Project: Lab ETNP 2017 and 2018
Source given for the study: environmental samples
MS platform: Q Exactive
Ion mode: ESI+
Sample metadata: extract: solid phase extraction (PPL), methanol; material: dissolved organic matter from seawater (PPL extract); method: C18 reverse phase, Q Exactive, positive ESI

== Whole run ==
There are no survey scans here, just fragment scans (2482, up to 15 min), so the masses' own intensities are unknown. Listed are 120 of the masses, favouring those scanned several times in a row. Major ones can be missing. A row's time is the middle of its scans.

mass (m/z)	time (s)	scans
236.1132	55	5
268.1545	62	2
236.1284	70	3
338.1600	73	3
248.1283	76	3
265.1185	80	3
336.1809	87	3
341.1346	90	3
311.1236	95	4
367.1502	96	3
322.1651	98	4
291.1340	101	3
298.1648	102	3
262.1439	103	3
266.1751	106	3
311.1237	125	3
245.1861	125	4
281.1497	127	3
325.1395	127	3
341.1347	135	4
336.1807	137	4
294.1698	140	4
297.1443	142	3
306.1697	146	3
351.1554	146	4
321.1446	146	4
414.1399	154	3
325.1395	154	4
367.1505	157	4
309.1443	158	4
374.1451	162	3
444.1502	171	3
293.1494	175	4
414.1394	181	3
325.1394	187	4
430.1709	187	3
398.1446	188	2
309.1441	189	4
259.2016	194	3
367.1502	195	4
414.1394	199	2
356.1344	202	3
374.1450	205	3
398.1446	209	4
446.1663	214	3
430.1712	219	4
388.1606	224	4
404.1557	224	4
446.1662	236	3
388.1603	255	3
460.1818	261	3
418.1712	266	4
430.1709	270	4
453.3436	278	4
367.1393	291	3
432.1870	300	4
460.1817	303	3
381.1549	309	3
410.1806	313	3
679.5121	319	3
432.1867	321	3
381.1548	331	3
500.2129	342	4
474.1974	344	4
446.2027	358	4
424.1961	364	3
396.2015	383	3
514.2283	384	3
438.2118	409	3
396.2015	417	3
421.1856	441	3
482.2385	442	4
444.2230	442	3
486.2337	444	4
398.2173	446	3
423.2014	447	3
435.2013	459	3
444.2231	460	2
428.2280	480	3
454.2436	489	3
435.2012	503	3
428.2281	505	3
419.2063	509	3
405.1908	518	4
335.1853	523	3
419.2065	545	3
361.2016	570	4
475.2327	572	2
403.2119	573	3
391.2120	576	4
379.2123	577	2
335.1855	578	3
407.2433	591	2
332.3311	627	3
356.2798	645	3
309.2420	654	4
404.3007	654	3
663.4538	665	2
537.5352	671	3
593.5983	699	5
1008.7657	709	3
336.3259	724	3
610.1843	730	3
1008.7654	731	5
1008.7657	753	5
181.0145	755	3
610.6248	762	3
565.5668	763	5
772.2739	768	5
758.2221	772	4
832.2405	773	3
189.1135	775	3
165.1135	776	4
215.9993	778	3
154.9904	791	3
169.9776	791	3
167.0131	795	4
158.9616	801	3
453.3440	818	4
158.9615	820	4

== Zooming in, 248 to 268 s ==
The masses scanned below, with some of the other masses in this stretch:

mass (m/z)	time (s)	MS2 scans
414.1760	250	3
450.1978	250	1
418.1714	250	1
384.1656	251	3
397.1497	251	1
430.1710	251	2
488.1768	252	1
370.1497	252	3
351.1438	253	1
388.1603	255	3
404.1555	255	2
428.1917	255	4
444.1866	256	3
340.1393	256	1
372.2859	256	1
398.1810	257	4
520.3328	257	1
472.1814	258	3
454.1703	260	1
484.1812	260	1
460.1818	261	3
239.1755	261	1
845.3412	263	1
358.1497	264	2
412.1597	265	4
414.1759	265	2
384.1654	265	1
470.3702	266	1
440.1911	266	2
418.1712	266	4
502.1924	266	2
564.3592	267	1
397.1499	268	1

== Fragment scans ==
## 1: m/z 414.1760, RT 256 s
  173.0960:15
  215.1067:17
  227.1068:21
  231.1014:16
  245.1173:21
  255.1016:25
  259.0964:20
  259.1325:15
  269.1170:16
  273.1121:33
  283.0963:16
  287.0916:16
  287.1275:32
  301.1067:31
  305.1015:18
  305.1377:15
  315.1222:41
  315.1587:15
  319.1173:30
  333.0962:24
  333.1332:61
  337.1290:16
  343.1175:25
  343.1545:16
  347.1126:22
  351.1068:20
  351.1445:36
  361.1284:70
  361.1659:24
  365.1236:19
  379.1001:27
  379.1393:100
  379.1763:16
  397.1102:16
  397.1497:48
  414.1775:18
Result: Ion C19H28NO9+, likely [M+NH4]+ of C19H24O9; structure open. Confidence 0.98.
Peak assignments: 173.0960: C12H13O+; 215.1067: C14H15O2+ (loss of C5H13NO7); 227.1068: C15H15O2+; 231.1014: C14H15O3+ (loss of C5H13NO6); 245.1173: C15H17O3+ (loss of C4H11NO6); 255.1016: C16H15O3+; 259.1325: C16H19O3+ (loss of C3H9NO6); 269.1170: C17H17O3+; 273.1121: C16H17O4+; 283.0963: C17H15O4+; 287.0916: C16H15O5+; 287.1275: C17H19O4+; 301.1067: C17H17O5+; 305.1015: C16H17O6+; 305.1377: C17H21O5+ (loss of C2H7NO4); 315.1222: C18H19O5+; 319.1173: C17H19O6+; 333.0962: C17H17O7+; 333.1332: C18H21O6+; 337.1290: C17H21O7+ (loss of C2H7NO2); 343.1175: C19H19O6+; 347.1126: C18H19O7+; 351.1068: C17H19O8+; 351.1445: C18H23O7+ (loss of CH5NO2); 361.1284: C19H21O7+ (loss of 2 H2O + NH3); 365.1236: C18H21O8+; 379.1393: C19H23O8+ (loss of H2O + NH3); 397.1497: C19H25O9+ (loss of NH3); 414.1775: precursor

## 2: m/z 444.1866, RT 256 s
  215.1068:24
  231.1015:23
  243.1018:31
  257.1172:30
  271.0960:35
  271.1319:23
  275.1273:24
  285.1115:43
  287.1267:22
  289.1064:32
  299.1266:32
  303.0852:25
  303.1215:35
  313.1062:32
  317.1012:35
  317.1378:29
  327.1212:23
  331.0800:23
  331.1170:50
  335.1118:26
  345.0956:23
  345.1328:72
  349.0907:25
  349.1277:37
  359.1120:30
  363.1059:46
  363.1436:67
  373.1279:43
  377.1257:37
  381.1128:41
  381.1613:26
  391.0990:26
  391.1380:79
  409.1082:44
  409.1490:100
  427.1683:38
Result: Composition C20H30NO10+; not identified further. Confidence 1.00.
Peak assignments: 215.1068: C14H15O2+; 231.1015: C14H15O3+; 243.1018: C15H15O3+; 271.1319: C17H19O3+; 275.1273: C16H19O4+ (loss of C4H11NO6); 285.1115: C17H17O4+; 287.1267: C17H19O4+; 299.1266: C18H19O4+; 303.1215: C17H19O5+; 313.1062: C18H17O5+; 317.1012: C17H17O6+; 317.1378: C18H21O5+; 331.0800: C17H15O7+; 331.1170: C18H19O6+; 335.1118: C17H19O7+; 345.0956: C18H17O7+; 345.1328: C19H21O6+; 349.0907: C17H17O8+; 349.1277: C18H21O7+; 359.1120: C19H19O7+; 363.1059: C18H19O8+; 363.1436: C19H23O7+; 373.1279: C20H21O7+; 391.1380: C20H23O8+ (loss of 2 H2O + NH3); 409.1490: C20H25O9+ (loss of H2O + NH3)

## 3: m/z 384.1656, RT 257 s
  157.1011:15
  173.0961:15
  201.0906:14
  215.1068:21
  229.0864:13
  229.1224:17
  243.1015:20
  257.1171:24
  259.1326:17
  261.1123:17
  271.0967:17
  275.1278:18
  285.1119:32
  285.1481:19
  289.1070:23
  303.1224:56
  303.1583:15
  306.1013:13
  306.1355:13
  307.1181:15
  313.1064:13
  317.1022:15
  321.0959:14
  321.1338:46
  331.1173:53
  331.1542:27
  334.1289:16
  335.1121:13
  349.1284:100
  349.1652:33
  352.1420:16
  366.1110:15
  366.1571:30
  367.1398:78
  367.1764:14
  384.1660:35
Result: Ion C18H26NO8+, likely [M+NH4]+ of C18H22O8; structure open. Confidence 0.98.
Peak assignments: 157.1011: C12H13+; 173.0961: C12H13O+; 201.0906: C13H13O2+ (loss of C5H13NO6); 215.1068: C14H15O2+ (loss of C4H11NO6); 229.1224: C15H17O2+ (loss of C3H9NO6); 243.1015: C15H15O3+; 257.1171: C16H17O3+; 259.1326: C16H19O3+ (loss of C2H7NO5); 261.1123: C15H17O4+ (loss of C3H9NO4); 271.0967: C16H15O4+; 275.1278: C16H19O4+ (loss of C2H7NO4); 285.1119: C17H17O4+; 289.1070: C16H17O5+; 303.1224: C17H19O5+; 307.1181: C16H19O6+ (loss of C2H7NO2); 313.1064: C18H17O5+; 317.1022: C17H17O6+; 321.0959: C16H17O7+; 321.1338: C17H21O6+ (loss of CH5NO2); 331.1173: C18H19O6+ (loss of 2 H2O + NH3); 334.1289: C17H20NO6+; 335.1121: C17H19O7+; 349.1284: C18H21O7+ (loss of H2O + NH3); 367.1398: C18H23O8+ (loss of NH3); 384.1660: precursor

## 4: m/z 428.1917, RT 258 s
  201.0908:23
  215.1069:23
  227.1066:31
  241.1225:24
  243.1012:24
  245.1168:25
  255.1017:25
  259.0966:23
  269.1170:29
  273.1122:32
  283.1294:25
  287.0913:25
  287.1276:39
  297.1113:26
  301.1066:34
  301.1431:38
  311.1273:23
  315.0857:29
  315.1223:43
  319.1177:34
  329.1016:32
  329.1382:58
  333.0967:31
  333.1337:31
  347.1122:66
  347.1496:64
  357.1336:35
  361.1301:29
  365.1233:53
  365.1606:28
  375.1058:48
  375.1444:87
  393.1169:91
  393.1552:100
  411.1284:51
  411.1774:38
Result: Ion C20H30NO9+, likely [M+NH4]+ of C20H26O9; structure open. Confidence 0.94.
Peak assignments: 201.0908: C13H13O2+; 215.1069: C14H15O2+; 227.1066: C15H15O2+; 245.1168: C15H17O3+ (loss of C5H13NO6); 269.1170: C17H17O3+; 287.1276: C17H19O4+; 297.1113: C18H17O4+; 301.1066: C17H17O5+; 301.1431: C18H21O4+; 311.1273: C19H19O4+; 315.0857: C17H15O6+; 315.1223: C18H19O5+; 319.1177: C17H19O6+; 329.1016: C18H17O6+; 329.1382: C19H21O5+; 333.0967: C17H17O7+; 333.1337: C18H21O6+; 347.1122: C18H19O7+; 347.1496: C19H23O6+; 357.1336: C20H21O6+; 365.1233: C18H21O8+; 365.1606: C19H25O7+ (loss of CH5NO2); 375.1444: C20H23O7+ (loss of 2 H2O + NH3); 393.1552: C20H25O8+ (loss of H2O + NH3)

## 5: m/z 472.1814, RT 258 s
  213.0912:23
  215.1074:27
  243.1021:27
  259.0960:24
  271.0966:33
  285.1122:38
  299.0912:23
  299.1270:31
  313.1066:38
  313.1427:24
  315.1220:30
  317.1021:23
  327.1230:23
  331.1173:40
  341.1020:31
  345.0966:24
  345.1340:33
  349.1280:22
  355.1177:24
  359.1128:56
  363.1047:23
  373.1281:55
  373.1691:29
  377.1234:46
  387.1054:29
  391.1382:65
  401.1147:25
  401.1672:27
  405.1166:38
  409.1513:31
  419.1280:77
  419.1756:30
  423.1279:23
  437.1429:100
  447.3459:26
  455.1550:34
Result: Composition C21H30NO11+; not identified further. Confidence 1.00.
Peak assignments: 213.0912: C14H13O2+; 215.1074: C14H15O2+; 243.1021: C15H15O3+; 259.0960: C15H15O4+; 299.1270: C18H19O4+; 313.1066: C18H17O5+; 313.1427: C19H21O4+; 315.1220: C18H19O5+; 327.1230: C19H19O5+; 331.1173: C18H19O6+; 341.1020: C19H17O6+; 345.0966: C18H17O7+; 345.1340: C19H21O6+; 349.1280: C18H21O7+ (loss of C3H9NO4); 355.1177: C20H19O6+; 359.1128: C19H19O7+; 373.1281: C20H21O7+; 377.1234: C19H21O8+; 391.1382: C20H23O8+; 401.1672: C18H27NO9+•; 405.1166: C20H21O9+; 423.1279: C20H23O10+; 437.1429: C21H25O10+ (loss of H2O + NH3); 455.1550: C21H27O11+ (loss of NH3)

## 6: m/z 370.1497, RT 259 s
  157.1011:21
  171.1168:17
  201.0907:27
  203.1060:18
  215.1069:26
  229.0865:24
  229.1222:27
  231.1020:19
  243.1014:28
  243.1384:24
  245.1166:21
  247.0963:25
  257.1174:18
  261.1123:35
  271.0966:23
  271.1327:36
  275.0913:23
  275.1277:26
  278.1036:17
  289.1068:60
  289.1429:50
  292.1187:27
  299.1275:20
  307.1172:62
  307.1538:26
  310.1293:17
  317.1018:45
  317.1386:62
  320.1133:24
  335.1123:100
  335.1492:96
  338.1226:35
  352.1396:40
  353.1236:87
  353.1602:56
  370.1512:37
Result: Composition C17H24NO8+; not identified further. Confidence 0.99.
Peak assignments: 157.1011: C12H13+; 171.1168: C13H15+ (loss of C4H9NO8); 201.0907: C13H13O2+ (loss of C4H11NO6); 203.1060: C13H15O2+ (loss of C4H9NO6); 215.1069: C14H15O2+ (loss of C3H9NO6); 229.0865: C14H13O3+; 229.1222: C15H17O2+ (loss of C2H7NO6); 231.1020: C14H15O3+ (loss of C3H9NO5); 243.1014: C15H15O3+; 243.1384: C16H19O2+ (loss of CH5NO6); 245.1166: C15H17O3+ (loss of C2H7NO5); 247.0963: C14H15O4+ (loss of C3H9NO4); 257.1174: C16H17O3+; 261.1123: C15H17O4+ (loss of C2H7NO4); 271.0966: C16H15O4+; 275.0913: C15H15O5+; 275.1277: C16H19O4+ (loss of CH5NO4); 289.1068: C16H17O5+; 292.1187: C15H18NO5+ (loss of C2H6O3); 307.1172: C16H19O6+ (loss of CH5NO2); 310.1293: C15H20NO6+ (loss of C2H4O2); 317.1018: C17H17O6+ (loss of 2 H2O + NH3); 320.1133: C16H18NO6+; 335.1123: C17H19O7+ (loss of H2O + NH3); 338.1226: C16H20NO7+ (loss of CH4O); 352.1396: C17H22NO7+ (loss of H2O); 353.1236: C17H21O8+ (loss of NH3); 370.1512: precursor

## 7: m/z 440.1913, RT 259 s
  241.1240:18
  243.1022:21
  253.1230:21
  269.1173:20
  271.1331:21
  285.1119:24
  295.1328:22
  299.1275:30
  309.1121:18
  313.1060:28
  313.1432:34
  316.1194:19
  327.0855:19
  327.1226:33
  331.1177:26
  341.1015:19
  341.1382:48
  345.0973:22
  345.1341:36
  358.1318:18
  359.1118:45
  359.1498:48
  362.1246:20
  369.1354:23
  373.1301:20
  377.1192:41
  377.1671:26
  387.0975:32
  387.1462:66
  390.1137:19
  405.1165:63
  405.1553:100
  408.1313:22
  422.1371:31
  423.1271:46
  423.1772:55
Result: Composition C21H30NO9+; not identified further. Confidence 0.99.
Peak assignments: 243.1022: C15H15O3+ (loss of C6H15NO6); 271.1331: C17H19O3+ (loss of C4H11NO6); 295.1328: C19H19O3+; 299.1275: C18H19O4+; 309.1121: C19H17O4+; 313.1060: C18H17O5+; 313.1432: C19H21O4+; 327.0855: C18H15O6+; 327.1226: C19H19O5+; 331.1177: C18H19O6+; 341.1015: C19H17O6+; 341.1382: C20H21O5+; 345.0973: C18H17O7+; 345.1341: C19H21O6+; 359.1118: C19H19O7+; 359.1498: C20H23O6+; 362.1246: C18H20NO7+; 377.1671: C16H27NO9+•; 405.1553: C21H25O8+ (loss of H2O + NH3)

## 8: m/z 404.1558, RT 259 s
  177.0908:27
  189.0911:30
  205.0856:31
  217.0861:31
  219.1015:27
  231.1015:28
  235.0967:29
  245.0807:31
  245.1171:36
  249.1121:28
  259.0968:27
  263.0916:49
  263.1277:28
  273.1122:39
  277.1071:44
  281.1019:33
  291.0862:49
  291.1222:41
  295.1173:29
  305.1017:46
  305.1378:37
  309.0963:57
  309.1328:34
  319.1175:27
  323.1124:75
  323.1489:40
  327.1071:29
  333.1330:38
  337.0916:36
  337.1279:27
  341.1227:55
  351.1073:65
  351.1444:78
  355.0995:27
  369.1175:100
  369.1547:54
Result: Ion C17H26NO10+, likely [M+NH4]+ of C17H22O10; structure open. Confidence 0.91.
Peak assignments: 177.0908: C11H13O2+; 189.0911: C12H13O2+; 205.0856: C12H13O3+ (loss of C5H13NO7); 217.0861: C13H13O3+; 219.1015: C13H15O3+ (loss of C4H11NO7); 231.1015: C14H15O3+; 235.0967: C13H15O4+ (loss of C4H11NO6); 245.0807: C14H13O4+; 245.1171: C15H17O3+; 249.1121: C14H17O4+ (loss of C3H9NO6); 259.0968: C15H15O4+; 263.0916: C14H15O5+; 263.1277: C15H19O4+ (loss of C2H7NO6); 273.1122: C16H17O4+; 277.1071: C15H17O5+; 281.1019: C14H17O6+ (loss of C3H9NO4); 291.0862: C15H15O6+; 291.1222: C16H19O5+; 295.1173: C15H19O6+ (loss of C2H7NO4); 305.1017: C16H17O6+; 309.0963: C15H17O7+; 309.1328: C16H21O6+ (loss of CH5NO4); 323.1124: C16H19O7+; 327.1071: C15H19O8+ (loss of C2H7NO2); 337.0916: C16H17O8+; 341.1227: C16H21O8+ (loss of CH5NO2); 351.1073: C17H19O8+ (loss of 2 H2O + NH3); 369.1175: C17H21O9+ (loss of H2O + NH3)

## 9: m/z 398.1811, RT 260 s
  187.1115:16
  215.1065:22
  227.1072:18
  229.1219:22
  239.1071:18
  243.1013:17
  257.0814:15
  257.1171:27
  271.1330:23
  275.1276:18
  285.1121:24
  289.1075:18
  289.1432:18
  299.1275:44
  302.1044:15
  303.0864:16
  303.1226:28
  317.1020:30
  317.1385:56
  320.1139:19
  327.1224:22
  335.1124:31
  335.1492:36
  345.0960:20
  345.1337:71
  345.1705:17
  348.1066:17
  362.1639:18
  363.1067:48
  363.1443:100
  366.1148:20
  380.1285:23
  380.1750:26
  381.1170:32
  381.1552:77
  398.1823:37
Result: Ion C19H28NO8+, likely [M+NH4]+ of C19H24O8; structure open. Confidence 0.96.
Peak assignments: 187.1115: C13H15O+; 215.1065: C14H15O2+ (loss of C5H13NO6); 229.1219: C15H17O2+ (loss of C4H11NO6); 239.1071: C16H15O2+; 257.1171: C16H17O3+; 271.1330: C17H19O3+; 275.1276: C16H19O4+ (loss of C3H9NO4); 285.1121: C17H17O4+; 289.1075: C16H17O5+; 289.1432: C17H21O4+ (loss of C2H7NO4); 299.1275: C18H19O4+; 303.0864: C16H15O6+; 303.1226: C17H19O5+; 317.1020: C17H17O6+; 317.1385: C18H21O5+; 320.1139: C16H18NO6+; 327.1224: C19H19O5+; 335.1124: C17H19O7+; 335.1492: C18H23O6+ (loss of CH5NO2); 345.1337: C19H21O6+ (loss of 2 H2O + NH3); 363.1443: C19H23O7+ (loss of H2O + NH3); 381.1552: C19H25O8+ (loss of NH3); 398.1823: precursor

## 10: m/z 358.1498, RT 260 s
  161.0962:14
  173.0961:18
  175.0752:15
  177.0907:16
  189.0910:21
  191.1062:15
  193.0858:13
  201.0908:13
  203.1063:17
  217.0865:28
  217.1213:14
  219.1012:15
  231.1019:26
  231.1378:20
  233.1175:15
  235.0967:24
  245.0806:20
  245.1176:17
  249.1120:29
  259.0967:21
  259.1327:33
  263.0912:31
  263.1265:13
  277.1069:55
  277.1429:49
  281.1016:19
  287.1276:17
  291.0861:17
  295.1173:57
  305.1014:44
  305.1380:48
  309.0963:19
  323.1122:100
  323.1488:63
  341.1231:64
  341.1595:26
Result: Ion C16H24NO8+, likely [M+NH4]+ of C16H20O8; structure open. Confidence 0.99.
Peak assignments: 161.0962: C11H13O+ (loss of C5H11NO7); 173.0961: C12H13O+ (loss of C4H11NO7); 175.0752: C11H11O2+ (loss of C5H13NO6); 177.0907: C11H13O2+ (loss of C5H11NO6); 189.0910: C12H13O2+ (loss of C4H11NO6); 191.1062: C12H15O2+ (loss of C4H9NO6); 193.0858: C11H13O3+ (loss of C5H11NO5); 201.0908: C13H13O2+; 203.1063: C13H15O2+ (loss of C3H9NO6); 217.0865: C13H13O3+; 217.1213: C14H17O2+ (loss of C2H7NO6); 219.1012: C13H15O3+ (loss of C3H9NO5); 231.1019: C14H15O3+; 231.1378: C15H19O2+ (loss of CH5NO6); 233.1175: C14H17O3+ (loss of C2H7NO5); 235.0967: C13H15O4+ (loss of C3H9NO4); 245.0806: C14H13O4+; 245.1176: C15H17O3+; 249.1120: C14H17O4+ (loss of C2H7NO4); 259.0967: C15H15O4+; 263.0912: C14H15O5+; 277.1069: C15H17O5+; 281.1016: C14H17O6+ (loss of C2H7NO2); 291.0861: C15H15O6+; 295.1173: C15H19O6+ (loss of CH5NO2); 305.1014: C16H17O6+ (loss of 2 H2O + NH3); 309.0963: C15H17O7+; 323.1122: C16H19O7+ (loss of H2O + NH3); 341.1231: C16H21O8+ (loss of NH3)

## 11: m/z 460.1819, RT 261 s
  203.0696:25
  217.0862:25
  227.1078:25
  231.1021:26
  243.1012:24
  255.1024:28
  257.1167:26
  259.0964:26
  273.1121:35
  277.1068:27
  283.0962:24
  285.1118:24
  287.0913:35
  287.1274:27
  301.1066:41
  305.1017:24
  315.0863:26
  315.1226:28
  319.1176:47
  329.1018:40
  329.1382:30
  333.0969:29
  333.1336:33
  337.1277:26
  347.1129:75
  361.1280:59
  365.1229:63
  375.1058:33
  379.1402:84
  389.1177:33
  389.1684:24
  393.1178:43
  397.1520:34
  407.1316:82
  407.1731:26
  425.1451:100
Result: Composition C20H30NO11+; not identified further. Confidence 0.99.
Peak assignments: 203.0696: C12H11O3+; 217.0862: C13H13O3+; 231.1021: C14H15O3+; 243.1012: C15H15O3+; 277.1068: C15H17O5+ (loss of C5H13NO6); 283.0962: C17H15O4+; 285.1118: C17H17O4+; 287.1274: C17H19O4+; 301.1066: C17H17O5+; 315.0863: C17H15O6+; 315.1226: C18H19O5+; 319.1176: C17H19O6+; 329.1018: C18H17O6+; 329.1382: C19H21O5+; 333.0969: C17H17O7+; 333.1336: C18H21O6+; 337.1277: C17H21O7+ (loss of C3H9NO4); 347.1129: C18H19O7+; 361.1280: C19H21O7+; 365.1229: C18H21O8+; 375.1058: C19H19O8+; 379.1402: C19H23O8+; 389.1684: C17H27NO9+•; 393.1178: C19H21O9+; 425.1451: C20H25O10+ (loss of H2O + NH3)

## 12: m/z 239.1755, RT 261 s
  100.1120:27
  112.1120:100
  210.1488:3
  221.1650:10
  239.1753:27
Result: Ion C13H23N2O2+, likely [M+H]+ of C13H22N2O2; structure open. Confidence 0.87.
Peak assignments: 100.1120: C6H14N+ (loss of C7H9NO2); 112.1120: C7H14N+ (loss of C6H9NO2); 221.1650: C13H21N2O+ (loss of H2O); 239.1753: precursor

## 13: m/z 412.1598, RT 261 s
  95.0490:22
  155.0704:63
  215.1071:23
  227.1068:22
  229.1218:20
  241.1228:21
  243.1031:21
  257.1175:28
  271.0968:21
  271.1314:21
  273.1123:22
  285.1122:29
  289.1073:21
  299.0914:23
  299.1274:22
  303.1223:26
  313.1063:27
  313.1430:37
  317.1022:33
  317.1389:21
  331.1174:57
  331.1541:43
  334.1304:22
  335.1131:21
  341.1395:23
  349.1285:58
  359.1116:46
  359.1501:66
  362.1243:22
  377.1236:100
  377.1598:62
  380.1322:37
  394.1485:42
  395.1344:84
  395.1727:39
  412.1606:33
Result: Composition C19H26NO9+; not identified further. Confidence 0.95.
Peak assignments: 95.0490: C6H7O+; 155.0704: C8H11O3+; 215.1071: C14H15O2+ (loss of C5H11NO7); 227.1068: C15H15O2+ (loss of C4H11NO7); 229.1218: C15H17O2+ (loss of C4H9NO7); 241.1228: C16H17O2+ (loss of C3H9NO7); 257.1175: C16H17O3+ (loss of C3H9NO6); 271.0968: C16H15O4+; 273.1123: C16H17O4+ (loss of C3H9NO5); 285.1122: C17H17O4+; 289.1073: C16H17O5+ (loss of C3H9NO4); 299.0914: C17H15O5+; 299.1274: C18H19O4+; 303.1223: C17H19O5+ (loss of C2H7NO4); 313.1063: C18H17O5+; 317.1022: C17H17O6+; 317.1389: C18H21O5+ (loss of CH5NO4); 331.1174: C18H19O6+; 335.1131: C17H19O7+ (loss of C2H7NO2); 349.1285: C18H21O7+ (loss of CH5NO2); 359.1116: C19H19O7+ (loss of 2 H2O + NH3); 362.1243: C18H20NO7+; 377.1236: C19H21O8+ (loss of H2O + NH3); 394.1485: C19H24NO8+ (loss of H2O); 395.1344: C19H23O9+ (loss of NH3); 412.1606: precursor

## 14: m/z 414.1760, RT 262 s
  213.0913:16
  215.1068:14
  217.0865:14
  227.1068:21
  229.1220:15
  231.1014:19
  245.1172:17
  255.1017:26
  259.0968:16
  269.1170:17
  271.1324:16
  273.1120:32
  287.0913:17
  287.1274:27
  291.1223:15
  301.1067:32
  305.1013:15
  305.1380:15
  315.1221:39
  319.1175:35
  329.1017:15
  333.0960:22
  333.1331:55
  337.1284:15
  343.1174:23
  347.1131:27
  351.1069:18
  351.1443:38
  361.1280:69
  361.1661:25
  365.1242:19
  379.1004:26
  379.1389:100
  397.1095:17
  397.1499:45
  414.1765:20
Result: Ion C19H28NO9+, likely [M+NH4]+ of C19H24O9; structure open. Confidence 0.98.
Peak assignments: 213.0913: C14H13O2+; 215.1068: C14H15O2+ (loss of C5H13NO7); 217.0865: C13H13O3+ (loss of C6H15NO6); 227.1068: C15H15O2+; 229.1220: C15H17O2+ (loss of C4H11NO7); 231.1014: C14H15O3+ (loss of C5H13NO6); 245.1172: C15H17O3+ (loss of C4H11NO6); 255.1017: C16H15O3+; 269.1170: C17H17O3+; 271.1324: C17H19O3+; 273.1120: C16H17O4+; 287.0913: C16H15O5+; 287.1274: C17H19O4+; 291.1223: C16H19O5+ (loss of C3H9NO4); 301.1067: C17H17O5+; 305.1013: C16H17O6+; 305.1380: C17H21O5+ (loss of C2H7NO4); 315.1221: C18H19O5+; 319.1175: C17H19O6+; 329.1017: C18H17O6+; 333.0960: C17H17O7+; 333.1331: C18H21O6+; 337.1284: C17H21O7+ (loss of C2H7NO2); 343.1174: C19H19O6+; 347.1131: C18H19O7+; 351.1069: C17H19O8+; 351.1443: C18H23O7+ (loss of CH5NO2); 361.1280: C19H21O7+ (loss of 2 H2O + NH3); 365.1242: C18H21O8+; 379.1389: C19H23O8+ (loss of H2O + NH3); 397.1499: C19H25O9+ (loss of NH3); 414.1765: precursor

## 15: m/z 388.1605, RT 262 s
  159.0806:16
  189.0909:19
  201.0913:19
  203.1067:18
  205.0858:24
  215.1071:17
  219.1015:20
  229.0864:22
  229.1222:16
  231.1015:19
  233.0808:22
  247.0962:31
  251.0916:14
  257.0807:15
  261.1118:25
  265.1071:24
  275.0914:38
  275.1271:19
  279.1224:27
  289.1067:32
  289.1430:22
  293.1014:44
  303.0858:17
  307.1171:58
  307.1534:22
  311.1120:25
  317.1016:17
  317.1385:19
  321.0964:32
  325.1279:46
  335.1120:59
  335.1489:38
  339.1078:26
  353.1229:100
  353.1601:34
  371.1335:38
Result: Ion C17H26NO9+, likely [M+NH4]+ of C17H22O9; structure open. Confidence 0.98.
Peak assignments: 159.0806: C11H11O+; 189.0909: C12H13O2+ (loss of C5H13NO7); 201.0913: C13H13O2+; 203.1067: C13H15O2+ (loss of C4H11NO7); 205.0858: C12H13O3+ (loss of C5H13NO6); 215.1071: C14H15O2+; 219.1015: C13H15O3+ (loss of C4H11NO6); 229.0864: C14H13O3+; 229.1222: C15H17O2+; 231.1015: C14H15O3+; 247.0962: C14H15O4+; 251.0916: C13H15O5+ (loss of C4H11NO4); 257.0807: C15H13O4+; 261.1118: C15H17O4+; 265.1071: C14H17O5+ (loss of C3H9NO4); 275.0914: C15H15O5+; 275.1271: C16H19O4+; 279.1224: C15H19O5+ (loss of C2H7NO4); 289.1067: C16H17O5+; 293.1014: C15H17O6+; 303.0858: C16H15O6+; 307.1171: C16H19O6+; 311.1120: C15H19O7+ (loss of C2H7NO2); 317.1016: C17H17O6+; 321.0964: C16H17O7+; 325.1279: C16H21O7+ (loss of CH5NO2); 335.1120: C17H19O7+ (loss of 2 H2O + NH3); 339.1078: C16H19O8+; 353.1229: C17H21O8+ (loss of H2O + NH3); 371.1335: C17H23O9+ (loss of NH3)

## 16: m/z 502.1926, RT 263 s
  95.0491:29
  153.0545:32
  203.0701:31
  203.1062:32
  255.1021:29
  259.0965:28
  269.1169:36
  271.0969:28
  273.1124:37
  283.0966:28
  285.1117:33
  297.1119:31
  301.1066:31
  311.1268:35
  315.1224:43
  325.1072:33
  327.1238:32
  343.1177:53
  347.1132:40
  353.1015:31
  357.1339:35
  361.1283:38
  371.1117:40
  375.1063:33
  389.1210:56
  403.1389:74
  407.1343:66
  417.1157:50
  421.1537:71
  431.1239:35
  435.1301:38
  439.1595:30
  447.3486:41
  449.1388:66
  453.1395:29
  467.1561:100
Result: Composition C22H32NO12+; not identified further. Confidence 1.00.
Peak assignments: 95.0491: C6H7O+; 153.0545: C8H9O3+; 203.0701: C12H11O3+; 203.1062: C13H15O2+; 255.1021: C16H15O3+; 259.0965: C15H15O4+; 269.1169: C17H17O3+; 271.0969: C16H15O4+; 273.1124: C16H17O4+; 311.1268: C19H19O4+; 325.1072: C19H17O5+; 327.1238: C19H19O5+; 343.1177: C19H19O6+; 353.1015: C20H17O6+; 357.1339: C20H21O6+; 361.1283: C19H21O7+; 371.1117: C20H19O7+; 375.1063: C19H19O8+; 403.1389: C21H23O8+; 407.1343: C20H23O9+; 435.1301: C21H23O10+; 439.1595: C21H27O10+ (loss of CH5NO2); 453.1395: C21H25O11+; 467.1561: C22H27O11+ (loss of H2O + NH3)

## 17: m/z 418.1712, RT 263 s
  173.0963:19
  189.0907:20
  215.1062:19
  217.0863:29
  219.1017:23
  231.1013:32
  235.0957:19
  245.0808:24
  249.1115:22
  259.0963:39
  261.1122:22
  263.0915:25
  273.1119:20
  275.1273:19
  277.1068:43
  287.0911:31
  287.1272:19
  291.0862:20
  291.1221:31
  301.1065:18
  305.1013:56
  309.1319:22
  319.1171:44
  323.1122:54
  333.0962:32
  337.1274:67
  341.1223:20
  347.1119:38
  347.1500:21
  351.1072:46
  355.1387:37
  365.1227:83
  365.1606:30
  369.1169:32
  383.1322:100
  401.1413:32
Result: Ion C18H28NO10+, likely [M+NH4]+ of C18H24O10; structure open. Confidence 0.95.
Peak assignments: 173.0963: C12H13O+; 189.0907: C12H13O2+; 215.1062: C14H15O2+; 217.0863: C13H13O3+; 219.1017: C13H15O3+ (loss of C5H13NO7); 235.0957: C13H15O4+ (loss of C5H13NO6); 249.1115: C14H17O4+ (loss of C4H11NO6); 259.0963: C15H15O4+; 261.1122: C15H17O4+; 273.1119: C16H17O4+; 275.1273: C16H19O4+; 277.1068: C15H17O5+; 287.0911: C16H15O5+; 287.1272: C17H19O4+; 291.0862: C15H15O6+; 291.1221: C16H19O5+; 301.1065: C17H17O5+; 305.1013: C16H17O6+; 309.1319: C16H21O6+ (loss of C2H7NO4); 319.1171: C17H19O6+; 323.1122: C16H19O7+; 333.0962: C17H17O7+; 337.1274: C17H21O7+; 341.1223: C16H21O8+ (loss of C2H7NO2); 347.1119: C18H19O7+; 351.1072: C17H19O8+; 355.1387: C17H23O8+ (loss of CH5NO2); 365.1227: C18H21O8+ (loss of 2 H2O + NH3); 369.1169: C17H21O9+; 383.1322: C18H23O9+ (loss of H2O + NH3)

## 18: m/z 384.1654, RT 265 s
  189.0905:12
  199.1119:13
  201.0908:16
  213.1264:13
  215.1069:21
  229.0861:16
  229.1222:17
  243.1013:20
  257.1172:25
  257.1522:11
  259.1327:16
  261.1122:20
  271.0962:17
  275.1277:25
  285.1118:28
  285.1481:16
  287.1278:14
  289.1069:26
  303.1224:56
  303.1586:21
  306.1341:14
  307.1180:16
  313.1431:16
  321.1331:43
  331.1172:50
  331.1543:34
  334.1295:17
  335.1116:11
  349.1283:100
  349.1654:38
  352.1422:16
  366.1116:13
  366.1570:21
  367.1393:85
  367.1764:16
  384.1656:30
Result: Composition C18H26NO8+; not identified further. Confidence 1.00.
Peak assignments: 189.0905: C12H13O2+ (loss of C6H13NO6); 199.1119: C14H15O+ (loss of C4H11NO7); 201.0908: C13H13O2+ (loss of C5H13NO6); 213.1264: C15H17O+ (loss of C3H9NO7); 215.1069: C14H15O2+ (loss of C4H11NO6); 229.1222: C15H17O2+ (loss of C3H9NO6); 243.1013: C15H15O3+; 257.1172: C16H17O3+; 259.1327: C16H19O3+ (loss of C2H7NO5); 261.1122: C15H17O4+ (loss of C3H9NO4); 271.0962: C16H15O4+; 275.1277: C16H19O4+ (loss of C2H7NO4); 285.1118: C17H17O4+; 287.1278: C17H19O4+; 289.1069: C16H17O5+; 303.1224: C17H19O5+; 306.1341: C16H20NO5+ (loss of C2H6O3); 307.1180: C16H19O6+ (loss of C2H7NO2); 321.1331: C17H21O6+ (loss of CH5NO2); 331.1172: C18H19O6+ (loss of 2 H2O + NH3); 334.1295: C17H20NO6+; 335.1116: C17H19O7+; 349.1283: C18H21O7+ (loss of H2O + NH3); 367.1393: C18H23O8+ (loss of NH3); 384.1656: precursor

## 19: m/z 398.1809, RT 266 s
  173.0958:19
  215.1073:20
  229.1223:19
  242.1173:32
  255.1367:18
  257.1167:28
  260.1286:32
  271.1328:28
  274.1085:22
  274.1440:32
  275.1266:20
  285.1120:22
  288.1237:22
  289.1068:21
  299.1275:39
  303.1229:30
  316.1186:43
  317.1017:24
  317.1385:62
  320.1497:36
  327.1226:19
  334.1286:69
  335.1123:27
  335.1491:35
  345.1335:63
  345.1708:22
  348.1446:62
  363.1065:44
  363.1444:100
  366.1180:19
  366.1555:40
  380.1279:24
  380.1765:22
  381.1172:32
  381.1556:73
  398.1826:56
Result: Composition C19H28NO8+; not identified further. Confidence 0.99.
Peak assignments: 173.0958: C12H13O+; 215.1073: C14H15O2+ (loss of C5H13NO6); 229.1223: C15H17O2+ (loss of C4H11NO6); 257.1167: C16H17O3+; 260.1286: C15H18NO3+ (loss of C4H10O5); 271.1328: C17H19O3+; 274.1440: C16H20NO3+ (loss of C3H8O5); 275.1266: C16H19O4+ (loss of C3H9NO4); 285.1120: C17H17O4+; 288.1237: C16H18NO4+; 289.1068: C16H17O5+; 299.1275: C18H19O4+; 303.1229: C17H19O5+; 316.1186: C17H18NO5+; 317.1017: C17H17O6+; 317.1385: C18H21O5+; 320.1497: C17H22NO5+ (loss of C2H6O3); 327.1226: C19H19O5+; 334.1286: C17H20NO6+; 335.1123: C17H19O7+; 335.1491: C18H23O6+ (loss of CH5NO2); 345.1335: C19H21O6+ (loss of 2 H2O + NH3); 348.1446: C18H22NO6+; 363.1444: C19H23O7+ (loss of H2O + NH3); 366.1555: C18H24NO7+ (loss of CH4O); 381.1556: C19H25O8+ (loss of NH3); 398.1826: precursor

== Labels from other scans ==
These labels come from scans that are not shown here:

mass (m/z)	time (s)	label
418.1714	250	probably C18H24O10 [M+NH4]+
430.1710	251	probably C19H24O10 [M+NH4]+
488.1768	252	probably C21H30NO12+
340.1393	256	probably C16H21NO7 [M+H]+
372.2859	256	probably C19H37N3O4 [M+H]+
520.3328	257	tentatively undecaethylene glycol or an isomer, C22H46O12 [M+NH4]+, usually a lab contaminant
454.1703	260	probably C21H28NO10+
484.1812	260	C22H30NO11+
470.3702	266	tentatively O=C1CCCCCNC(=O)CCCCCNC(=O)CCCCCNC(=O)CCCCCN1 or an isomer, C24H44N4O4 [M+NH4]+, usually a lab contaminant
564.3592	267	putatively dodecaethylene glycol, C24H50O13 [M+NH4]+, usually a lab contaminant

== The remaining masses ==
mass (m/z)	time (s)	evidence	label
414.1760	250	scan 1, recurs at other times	probably C19H24O9 [M+NH4]+ (perhaps background, or a peak's tail)
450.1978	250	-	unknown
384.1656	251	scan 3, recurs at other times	probably C18H22O8 [M+NH4]+ (perhaps background, or a peak's tail)
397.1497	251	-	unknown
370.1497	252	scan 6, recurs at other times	C17H24NO8+ (perhaps background, or a peak's tail)
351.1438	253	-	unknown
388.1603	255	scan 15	probably C17H22O9 [M+NH4]+
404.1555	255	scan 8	probably C17H22O10 [M+NH4]+
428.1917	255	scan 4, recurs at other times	probably C20H26O9 [M+NH4]+ (perhaps background, or a peak's tail)
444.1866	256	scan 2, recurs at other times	C20H30NO10+ (perhaps background, or a peak's tail)
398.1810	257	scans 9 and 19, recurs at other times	probably C19H24O8 [M+NH4]+ (perhaps background, or a peak's tail)
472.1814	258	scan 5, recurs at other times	C21H30NO11+ (perhaps background, or a peak's tail)
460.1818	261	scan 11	C20H30NO11+
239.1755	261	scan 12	probably C13H22N2O2 [M+H]+
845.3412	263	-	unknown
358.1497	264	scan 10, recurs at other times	probably C16H20O8 [M+NH4]+ (perhaps background, or a peak's tail)
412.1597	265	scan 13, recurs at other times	C19H26NO9+ (perhaps background, or a peak's tail)
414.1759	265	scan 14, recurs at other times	probably C19H24O9 [M+NH4]+ (perhaps background, or a peak's tail)
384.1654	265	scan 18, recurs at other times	C18H26NO8+ (perhaps background, or a peak's tail)
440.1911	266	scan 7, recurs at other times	C21H30NO9+ (perhaps background, or a peak's tail)
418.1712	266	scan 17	probably C18H24O10 [M+NH4]+
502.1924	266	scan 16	C22H32NO12+
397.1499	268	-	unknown